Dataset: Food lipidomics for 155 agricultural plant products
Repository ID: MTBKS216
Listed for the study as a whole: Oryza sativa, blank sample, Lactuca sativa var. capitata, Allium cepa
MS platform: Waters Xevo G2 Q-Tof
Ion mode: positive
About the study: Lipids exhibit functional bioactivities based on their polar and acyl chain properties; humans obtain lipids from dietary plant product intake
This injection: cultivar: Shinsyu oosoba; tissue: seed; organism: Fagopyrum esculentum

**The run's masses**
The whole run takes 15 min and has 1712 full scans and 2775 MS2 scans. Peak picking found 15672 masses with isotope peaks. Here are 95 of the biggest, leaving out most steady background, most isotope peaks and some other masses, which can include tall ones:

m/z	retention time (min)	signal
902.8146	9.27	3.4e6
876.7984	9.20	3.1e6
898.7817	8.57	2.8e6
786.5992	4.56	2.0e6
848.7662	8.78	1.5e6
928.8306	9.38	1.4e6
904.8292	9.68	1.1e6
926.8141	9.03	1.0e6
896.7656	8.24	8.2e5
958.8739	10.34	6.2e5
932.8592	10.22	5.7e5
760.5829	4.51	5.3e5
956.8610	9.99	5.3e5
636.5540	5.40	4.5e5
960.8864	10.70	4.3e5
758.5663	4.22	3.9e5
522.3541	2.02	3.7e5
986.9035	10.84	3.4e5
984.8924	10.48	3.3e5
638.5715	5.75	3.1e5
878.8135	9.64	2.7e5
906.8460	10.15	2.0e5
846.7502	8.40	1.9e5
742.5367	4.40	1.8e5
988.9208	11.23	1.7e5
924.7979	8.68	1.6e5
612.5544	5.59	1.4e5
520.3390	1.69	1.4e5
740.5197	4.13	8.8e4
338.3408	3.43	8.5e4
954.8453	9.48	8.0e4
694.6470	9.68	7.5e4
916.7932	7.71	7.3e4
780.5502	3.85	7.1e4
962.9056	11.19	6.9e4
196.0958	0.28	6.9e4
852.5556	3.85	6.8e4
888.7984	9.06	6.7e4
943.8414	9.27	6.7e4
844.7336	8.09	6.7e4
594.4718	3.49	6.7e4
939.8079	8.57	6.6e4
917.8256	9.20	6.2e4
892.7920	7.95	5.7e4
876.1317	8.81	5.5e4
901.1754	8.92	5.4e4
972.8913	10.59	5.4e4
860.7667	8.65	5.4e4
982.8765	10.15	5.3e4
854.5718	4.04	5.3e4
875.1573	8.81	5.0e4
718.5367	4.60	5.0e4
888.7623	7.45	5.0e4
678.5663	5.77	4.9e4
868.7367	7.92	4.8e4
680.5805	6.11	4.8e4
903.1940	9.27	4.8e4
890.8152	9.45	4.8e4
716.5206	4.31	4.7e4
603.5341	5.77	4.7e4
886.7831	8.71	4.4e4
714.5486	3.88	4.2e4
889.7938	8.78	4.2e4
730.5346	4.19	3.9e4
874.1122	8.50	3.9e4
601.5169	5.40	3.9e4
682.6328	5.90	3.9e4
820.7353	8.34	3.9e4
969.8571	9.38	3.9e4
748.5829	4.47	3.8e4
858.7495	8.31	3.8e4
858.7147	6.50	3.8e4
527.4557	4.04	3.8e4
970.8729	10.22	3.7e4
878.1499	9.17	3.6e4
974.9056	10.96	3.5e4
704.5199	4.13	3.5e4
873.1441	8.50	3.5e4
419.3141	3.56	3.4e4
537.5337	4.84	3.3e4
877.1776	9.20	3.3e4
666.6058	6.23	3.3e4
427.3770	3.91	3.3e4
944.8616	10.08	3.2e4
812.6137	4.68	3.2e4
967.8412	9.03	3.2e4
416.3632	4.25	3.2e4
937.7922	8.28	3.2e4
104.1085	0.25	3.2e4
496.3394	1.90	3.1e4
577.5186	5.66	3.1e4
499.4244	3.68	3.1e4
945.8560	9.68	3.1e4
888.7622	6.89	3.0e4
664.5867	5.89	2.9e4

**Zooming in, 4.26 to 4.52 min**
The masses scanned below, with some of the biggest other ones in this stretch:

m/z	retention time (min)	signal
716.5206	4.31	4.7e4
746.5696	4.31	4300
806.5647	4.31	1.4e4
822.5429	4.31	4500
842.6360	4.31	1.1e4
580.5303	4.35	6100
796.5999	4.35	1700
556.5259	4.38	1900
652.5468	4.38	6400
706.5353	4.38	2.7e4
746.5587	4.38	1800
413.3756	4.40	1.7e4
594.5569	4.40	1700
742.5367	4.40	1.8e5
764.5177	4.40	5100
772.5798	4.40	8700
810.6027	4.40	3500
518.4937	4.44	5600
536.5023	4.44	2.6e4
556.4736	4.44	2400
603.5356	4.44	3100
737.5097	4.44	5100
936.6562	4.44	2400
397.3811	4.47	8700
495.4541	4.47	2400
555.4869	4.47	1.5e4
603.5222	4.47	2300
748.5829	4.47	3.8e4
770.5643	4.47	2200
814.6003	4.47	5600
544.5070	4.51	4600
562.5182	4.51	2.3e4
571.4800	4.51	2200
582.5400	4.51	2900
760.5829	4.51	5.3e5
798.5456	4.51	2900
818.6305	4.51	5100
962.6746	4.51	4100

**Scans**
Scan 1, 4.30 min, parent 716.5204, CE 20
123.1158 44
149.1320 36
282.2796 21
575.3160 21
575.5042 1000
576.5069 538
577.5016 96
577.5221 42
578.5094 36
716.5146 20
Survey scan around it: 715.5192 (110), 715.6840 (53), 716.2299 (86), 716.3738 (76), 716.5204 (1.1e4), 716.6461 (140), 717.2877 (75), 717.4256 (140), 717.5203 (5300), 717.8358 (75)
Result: [M+H]+ of PE 34:2, C39H74NO8P (rule-based lipid annotation).
Assigned peaks: 575.5042 = C37H67O4+ loss of C2H8NO4P | 577.5221 = C37H69O4+ loss of C2H6NO4P | 716.5146 = C39H75NO8P+ (precursor)

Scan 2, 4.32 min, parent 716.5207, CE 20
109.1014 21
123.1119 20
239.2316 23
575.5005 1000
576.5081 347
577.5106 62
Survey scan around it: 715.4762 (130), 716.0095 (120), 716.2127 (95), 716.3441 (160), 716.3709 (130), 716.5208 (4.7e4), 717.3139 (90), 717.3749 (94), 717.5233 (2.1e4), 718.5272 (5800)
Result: PE 34:2, C39H74NO8P, [M+H]+; phosphatidylethanolamine by its class-specific fragments.
Assigned peaks: 575.5005 = C37H67O4+ loss of C2H8NO4P | 576.5081 = C33H71NO4P+ loss of C6H4O4

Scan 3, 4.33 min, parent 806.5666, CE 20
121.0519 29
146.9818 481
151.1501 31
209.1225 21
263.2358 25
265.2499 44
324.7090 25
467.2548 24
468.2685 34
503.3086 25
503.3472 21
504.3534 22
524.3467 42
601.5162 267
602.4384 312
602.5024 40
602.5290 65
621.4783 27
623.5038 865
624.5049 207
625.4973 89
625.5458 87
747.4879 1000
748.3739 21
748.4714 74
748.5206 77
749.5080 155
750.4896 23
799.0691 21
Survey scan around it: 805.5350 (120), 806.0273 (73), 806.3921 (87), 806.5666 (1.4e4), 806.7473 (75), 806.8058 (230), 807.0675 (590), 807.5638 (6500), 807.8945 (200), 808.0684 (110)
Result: Ion formula probably C44H82NNaO8P+. Estimated probability 0.74. Likely class: Glycerophospholipids.
Assigned peaks: 146.9818 = C2H5NaO4P+ | 265.2499 = C16H34NaO+ | 748.5206 = C41H76NNaO7P+ loss of C3H6O | 749.5080 = C41H75NaO8P+ loss of C3H7N

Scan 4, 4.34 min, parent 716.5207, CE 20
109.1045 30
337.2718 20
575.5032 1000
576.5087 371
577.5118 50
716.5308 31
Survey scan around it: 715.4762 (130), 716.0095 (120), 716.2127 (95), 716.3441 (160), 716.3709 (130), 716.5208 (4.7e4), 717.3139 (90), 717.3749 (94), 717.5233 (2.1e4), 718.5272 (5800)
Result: phosphatidylethanolamine; PE 34:2; C39H74NO8P; [M+H]+. Sum composition; the individual chains are not resolved.
Assigned peaks: 575.5032 = C37H67O4+ loss of C2H8NO4P | 716.5308 = C39H75NO8P+ (precursor)

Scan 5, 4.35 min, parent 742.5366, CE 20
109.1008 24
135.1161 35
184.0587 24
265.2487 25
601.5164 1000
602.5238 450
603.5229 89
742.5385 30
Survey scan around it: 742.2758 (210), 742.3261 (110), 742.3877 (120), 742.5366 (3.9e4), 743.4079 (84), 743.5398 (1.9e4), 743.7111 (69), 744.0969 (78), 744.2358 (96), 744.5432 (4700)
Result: Fragments are those of a phosphatidylethanolamine. Mass fits PE 36:3, C41H76NO8P, as [M+H]+. Sum composition; the individual chains are not resolved.
Assigned peaks: 601.5164 = C39H69O4+ loss of C2H8NO4P | 602.5238 = C35H73NO4P+ loss of C6H4O4 | 742.5385 = C41H77NO8P+ (precursor)

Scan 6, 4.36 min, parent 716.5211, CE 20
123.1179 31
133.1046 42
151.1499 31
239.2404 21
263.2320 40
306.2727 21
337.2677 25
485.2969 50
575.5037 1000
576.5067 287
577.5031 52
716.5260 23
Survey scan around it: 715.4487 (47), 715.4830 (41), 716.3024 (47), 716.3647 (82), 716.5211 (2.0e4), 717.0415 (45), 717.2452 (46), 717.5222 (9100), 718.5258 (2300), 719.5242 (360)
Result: Lipid: PE 34:2 (C39H74NO8P, [M+H]+).
Assigned peaks: 575.5037 = C37H67O4+ loss of C2H8NO4P | 716.5260 = C39H75NO8P+ (precursor)

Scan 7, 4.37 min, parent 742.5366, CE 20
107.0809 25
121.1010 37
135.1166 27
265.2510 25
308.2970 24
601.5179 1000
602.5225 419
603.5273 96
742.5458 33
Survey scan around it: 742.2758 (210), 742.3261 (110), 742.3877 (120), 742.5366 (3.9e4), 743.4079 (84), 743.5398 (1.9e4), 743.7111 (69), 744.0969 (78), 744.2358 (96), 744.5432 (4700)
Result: [M+H]+ of PE 36:3, C41H76NO8P (rule-based lipid annotation). Sum composition; the individual chains are not resolved.
Assigned peaks: 601.5179 = C39H69O4+ loss of C2H8NO4P | 742.5458 = C41H77NO8P+ (precursor)

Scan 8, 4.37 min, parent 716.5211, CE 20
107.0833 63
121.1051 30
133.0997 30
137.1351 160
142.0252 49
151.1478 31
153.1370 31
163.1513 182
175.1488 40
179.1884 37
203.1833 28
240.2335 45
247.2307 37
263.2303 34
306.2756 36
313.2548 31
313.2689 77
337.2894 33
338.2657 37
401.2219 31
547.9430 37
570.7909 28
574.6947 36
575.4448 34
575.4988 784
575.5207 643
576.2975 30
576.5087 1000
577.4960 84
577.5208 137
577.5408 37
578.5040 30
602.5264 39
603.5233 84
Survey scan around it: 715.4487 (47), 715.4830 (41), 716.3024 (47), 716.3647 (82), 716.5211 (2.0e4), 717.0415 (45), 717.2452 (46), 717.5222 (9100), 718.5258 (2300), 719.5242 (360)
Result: PE 34:2, C39H74NO8P, [M+H]+; phosphatidylethanolamine by its class-specific fragments.
Assigned peaks: 175.1488 = C13H19+ | 240.2335 = C15H30NO+ | 576.5087 = C33H71NO4P+ loss of C6H4O4 | 577.4960 = C33H70O5P+ loss of C6H5NO3 | 577.5208 = C37H69O4+ loss of C2H6NO4P

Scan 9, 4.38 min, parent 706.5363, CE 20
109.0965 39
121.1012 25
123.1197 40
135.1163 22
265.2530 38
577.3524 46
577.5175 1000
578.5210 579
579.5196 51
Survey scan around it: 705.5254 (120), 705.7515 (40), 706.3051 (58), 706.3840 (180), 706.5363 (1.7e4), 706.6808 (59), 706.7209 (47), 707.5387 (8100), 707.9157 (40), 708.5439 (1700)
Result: [M+NH4]+ of C38H73O8P; probably CCCCCCCCC=CCCCCCCCC(=O)OC(COC(=O)CCCCCCCCCCCCCCC)COP(=O)(O)OC or a near isomer. Estimated probability 0.73.
Assigned peaks: 577.5175 = C37H69O4+

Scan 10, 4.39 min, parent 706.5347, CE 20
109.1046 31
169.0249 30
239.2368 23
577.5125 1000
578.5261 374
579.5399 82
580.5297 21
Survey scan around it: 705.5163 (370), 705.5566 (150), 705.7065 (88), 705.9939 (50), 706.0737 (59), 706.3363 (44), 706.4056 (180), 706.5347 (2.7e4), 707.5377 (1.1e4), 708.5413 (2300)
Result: The ion is C38H77NO8P+. Estimated probability 0.98.
Assigned peaks: 578.5261 = C33H73NO4P+ loss of C5H4O4

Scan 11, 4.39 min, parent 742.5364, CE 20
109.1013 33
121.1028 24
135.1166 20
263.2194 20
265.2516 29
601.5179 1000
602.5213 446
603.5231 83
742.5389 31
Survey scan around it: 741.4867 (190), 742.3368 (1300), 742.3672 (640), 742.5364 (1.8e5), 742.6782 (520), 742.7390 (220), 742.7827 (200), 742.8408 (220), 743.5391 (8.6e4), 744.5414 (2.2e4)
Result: phosphatidylethanolamine; PE 36:3; C41H76NO8P; [M+H]+. Only the total of carbons and double bonds is known.
Assigned peaks: 601.5179 = C39H69O4+ loss of C2H8NO4P | 742.5389 = C41H77NO8P+ (precursor)

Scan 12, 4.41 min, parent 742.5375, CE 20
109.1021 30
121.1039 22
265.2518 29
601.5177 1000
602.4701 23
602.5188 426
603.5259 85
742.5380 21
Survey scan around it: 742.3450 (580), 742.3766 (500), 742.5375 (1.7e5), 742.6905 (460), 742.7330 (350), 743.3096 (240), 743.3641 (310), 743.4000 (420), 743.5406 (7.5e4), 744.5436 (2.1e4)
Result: phosphatidylethanolamine; PE 36:3; C41H76NO8P; [M+H]+.
Assigned peaks: 601.5177 = C39H69O4+ loss of C2H8NO4P | 742.5380 = C41H77NO8P+ (precursor)

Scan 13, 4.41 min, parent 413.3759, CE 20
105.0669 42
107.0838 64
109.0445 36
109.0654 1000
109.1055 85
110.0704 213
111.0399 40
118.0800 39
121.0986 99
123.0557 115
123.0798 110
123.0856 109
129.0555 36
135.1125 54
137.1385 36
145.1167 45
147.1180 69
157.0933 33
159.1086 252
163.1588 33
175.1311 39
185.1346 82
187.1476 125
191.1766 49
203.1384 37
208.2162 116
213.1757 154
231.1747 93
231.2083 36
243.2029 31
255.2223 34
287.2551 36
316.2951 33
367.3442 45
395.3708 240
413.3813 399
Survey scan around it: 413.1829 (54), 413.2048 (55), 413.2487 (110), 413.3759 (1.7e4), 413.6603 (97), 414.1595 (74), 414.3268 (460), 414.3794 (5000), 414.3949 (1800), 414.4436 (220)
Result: The ion is C29H49O+. Estimated probability 0.98. Likely class: Steroids and steroid derivatives.
Assigned peaks: 109.0654 = C7H9O+ | 123.0798 = C8H11O+ | 187.1476 = C14H19+ | 231.1747 = C16H23O+ loss of C13H26 | 413.3813 = C29H49O+ (precursor)
Chance of each structure for C29H48O [M+H]+: CC(C)CCCC(C)C1CCC2C3C(CCC12C)C1(C)CCC(=O)C=C1CC3(C)C (0.10) | CC(C)C(C)CCC(C)C1CCC2C3C(C)CC4=CC(=O)CCC4(C)C3CCC12C (0.07) | not listed (0.83)

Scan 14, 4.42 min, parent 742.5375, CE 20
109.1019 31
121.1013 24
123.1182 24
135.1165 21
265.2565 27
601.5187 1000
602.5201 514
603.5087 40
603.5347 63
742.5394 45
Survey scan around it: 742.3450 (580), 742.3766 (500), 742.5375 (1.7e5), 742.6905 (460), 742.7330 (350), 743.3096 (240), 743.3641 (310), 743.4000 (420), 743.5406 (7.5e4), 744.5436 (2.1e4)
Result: Fragments are those of a phosphatidylethanolamine. Mass fits PE 36:3, C41H76NO8P, as [M+H]+.
Assigned peaks: 601.5187 = C39H69O4+ loss of C2H8NO4P | 603.5347 = C39H71O4+ loss of C2H6NO4P | 742.5394 = C41H77NO8P+ (precursor)

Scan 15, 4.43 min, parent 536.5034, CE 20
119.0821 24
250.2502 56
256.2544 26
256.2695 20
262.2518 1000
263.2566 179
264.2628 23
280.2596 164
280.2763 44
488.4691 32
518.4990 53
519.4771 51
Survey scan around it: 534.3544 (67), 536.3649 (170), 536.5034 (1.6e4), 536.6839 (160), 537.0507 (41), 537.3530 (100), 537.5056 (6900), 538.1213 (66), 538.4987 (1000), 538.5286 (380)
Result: A weak lead: Cer 34:2;O2, C34H65NO3, [M+H]+. This scan alone may not settle the call. Estimated probability 0.69.
Assigned peaks: 262.2518 = C18H32N+ | 519.4771 = C34H63O3+ loss of NH3

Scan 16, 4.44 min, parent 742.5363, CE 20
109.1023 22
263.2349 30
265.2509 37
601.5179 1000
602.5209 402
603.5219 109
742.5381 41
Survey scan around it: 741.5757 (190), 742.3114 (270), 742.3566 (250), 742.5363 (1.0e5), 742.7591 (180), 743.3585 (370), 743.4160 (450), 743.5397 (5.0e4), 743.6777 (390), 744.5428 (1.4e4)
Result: Lipid: PE 36:3 (C41H76NO8P, [M+H]+).
Assigned peaks: 601.5179 = C39H69O4+ loss of C2H8NO4P | 742.5381 = C41H77NO8P+ (precursor)

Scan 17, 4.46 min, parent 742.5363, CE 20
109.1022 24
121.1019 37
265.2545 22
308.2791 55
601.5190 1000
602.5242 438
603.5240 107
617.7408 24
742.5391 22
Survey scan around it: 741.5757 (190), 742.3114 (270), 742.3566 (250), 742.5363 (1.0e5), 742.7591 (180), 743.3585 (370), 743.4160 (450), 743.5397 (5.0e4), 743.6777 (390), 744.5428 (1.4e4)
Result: phosphatidylethanolamine; PE 36:3; C41H76NO8P; [M+H]+. Only the total of carbons and double bonds is known.
Assigned peaks: 601.5190 = C39H69O4+ loss of C2H8NO4P | 742.5391 = C41H77NO8P+ (precursor)

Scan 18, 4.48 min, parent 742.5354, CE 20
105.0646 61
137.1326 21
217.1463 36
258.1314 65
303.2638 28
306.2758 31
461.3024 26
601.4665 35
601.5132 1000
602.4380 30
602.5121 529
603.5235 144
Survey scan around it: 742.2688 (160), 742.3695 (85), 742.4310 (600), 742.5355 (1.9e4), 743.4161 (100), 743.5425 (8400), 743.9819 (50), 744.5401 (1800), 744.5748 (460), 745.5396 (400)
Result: Ion C41H77NO8P+, likely [M+H]+ of C41H76NO8P; structure open. Estimated probability 0.96.
Assigned peaks: 602.5121 = C38H68NO4+ loss of C3H9O4P

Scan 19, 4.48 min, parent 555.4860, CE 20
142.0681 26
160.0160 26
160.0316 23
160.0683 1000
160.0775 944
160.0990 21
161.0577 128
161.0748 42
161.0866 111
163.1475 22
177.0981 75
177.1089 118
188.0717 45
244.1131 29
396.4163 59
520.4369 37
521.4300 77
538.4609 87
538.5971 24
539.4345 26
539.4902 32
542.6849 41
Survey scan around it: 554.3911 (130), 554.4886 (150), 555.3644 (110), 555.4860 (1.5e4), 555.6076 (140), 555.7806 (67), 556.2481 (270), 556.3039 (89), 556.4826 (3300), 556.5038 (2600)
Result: Ion formula probably C36H63N2O2+. Much of the strong signal is not assigned to this ion.

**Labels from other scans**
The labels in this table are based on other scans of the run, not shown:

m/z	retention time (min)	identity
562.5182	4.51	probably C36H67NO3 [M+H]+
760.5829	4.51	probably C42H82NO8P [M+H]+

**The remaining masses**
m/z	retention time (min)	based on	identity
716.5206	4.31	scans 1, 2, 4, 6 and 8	PE 34:2, C39H74NO8P [M+H]+
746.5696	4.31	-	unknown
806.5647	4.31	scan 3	tentatively C44H82NNaO8P+
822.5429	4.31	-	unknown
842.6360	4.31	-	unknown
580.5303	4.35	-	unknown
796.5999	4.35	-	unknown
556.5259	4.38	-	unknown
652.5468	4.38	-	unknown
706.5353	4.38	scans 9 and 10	likely CCCCCCCCC=CCCCCCCCC(=O)OC(COC(=O)CCCCCCCCCCCCCCC)COP(=O)(O)OC or an isomer, C38H73O8P [M+NH4]+
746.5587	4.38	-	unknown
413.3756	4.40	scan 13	C29H49O+
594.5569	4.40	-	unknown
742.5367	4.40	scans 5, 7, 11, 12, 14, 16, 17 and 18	PE 36:3, C41H76NO8P [M+H]+
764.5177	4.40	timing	probably [M+Na]+ of the molecule that gives 742.5367 (PE 36:3)
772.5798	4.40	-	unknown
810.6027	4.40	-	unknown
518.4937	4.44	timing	probably [M+H-H2O]+ of the molecule that gives 536.5023 (tentatively Cer 34:2;O2)
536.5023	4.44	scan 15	tentatively Cer 34:2;O2, C34H65NO3 [M+H]+
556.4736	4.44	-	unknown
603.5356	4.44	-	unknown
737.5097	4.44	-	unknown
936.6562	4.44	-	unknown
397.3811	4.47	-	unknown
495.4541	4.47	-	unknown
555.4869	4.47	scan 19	tentatively C36H63N2O2+ (the spectrum may be mixed)
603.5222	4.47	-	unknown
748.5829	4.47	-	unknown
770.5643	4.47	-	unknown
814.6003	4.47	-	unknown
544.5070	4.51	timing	probably [M+H-H2O]+ of the molecule that gives 562.5182 (C36H67NO3)
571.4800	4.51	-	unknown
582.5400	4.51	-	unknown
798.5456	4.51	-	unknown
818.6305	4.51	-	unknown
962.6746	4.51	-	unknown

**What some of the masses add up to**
- At 4.40 min, 2 masses probably come from one molecule, PE 36:3 (C41H76NO8P): 742.5367 [M+H]+ and 764.5177 [M+Na]+.
- At 4.44 min, 2 masses probably come from one molecule, tentatively Cer 34:2;O2 (C34H65NO3): 536.5023 [M+H]+ and 518.4937 [M+H-H2O]+.
- At 4.51 min, 2 masses probably come from one molecule, C36H67NO3: 562.5182 [M+H]+ and 544.5070 [M+H-H2O]+.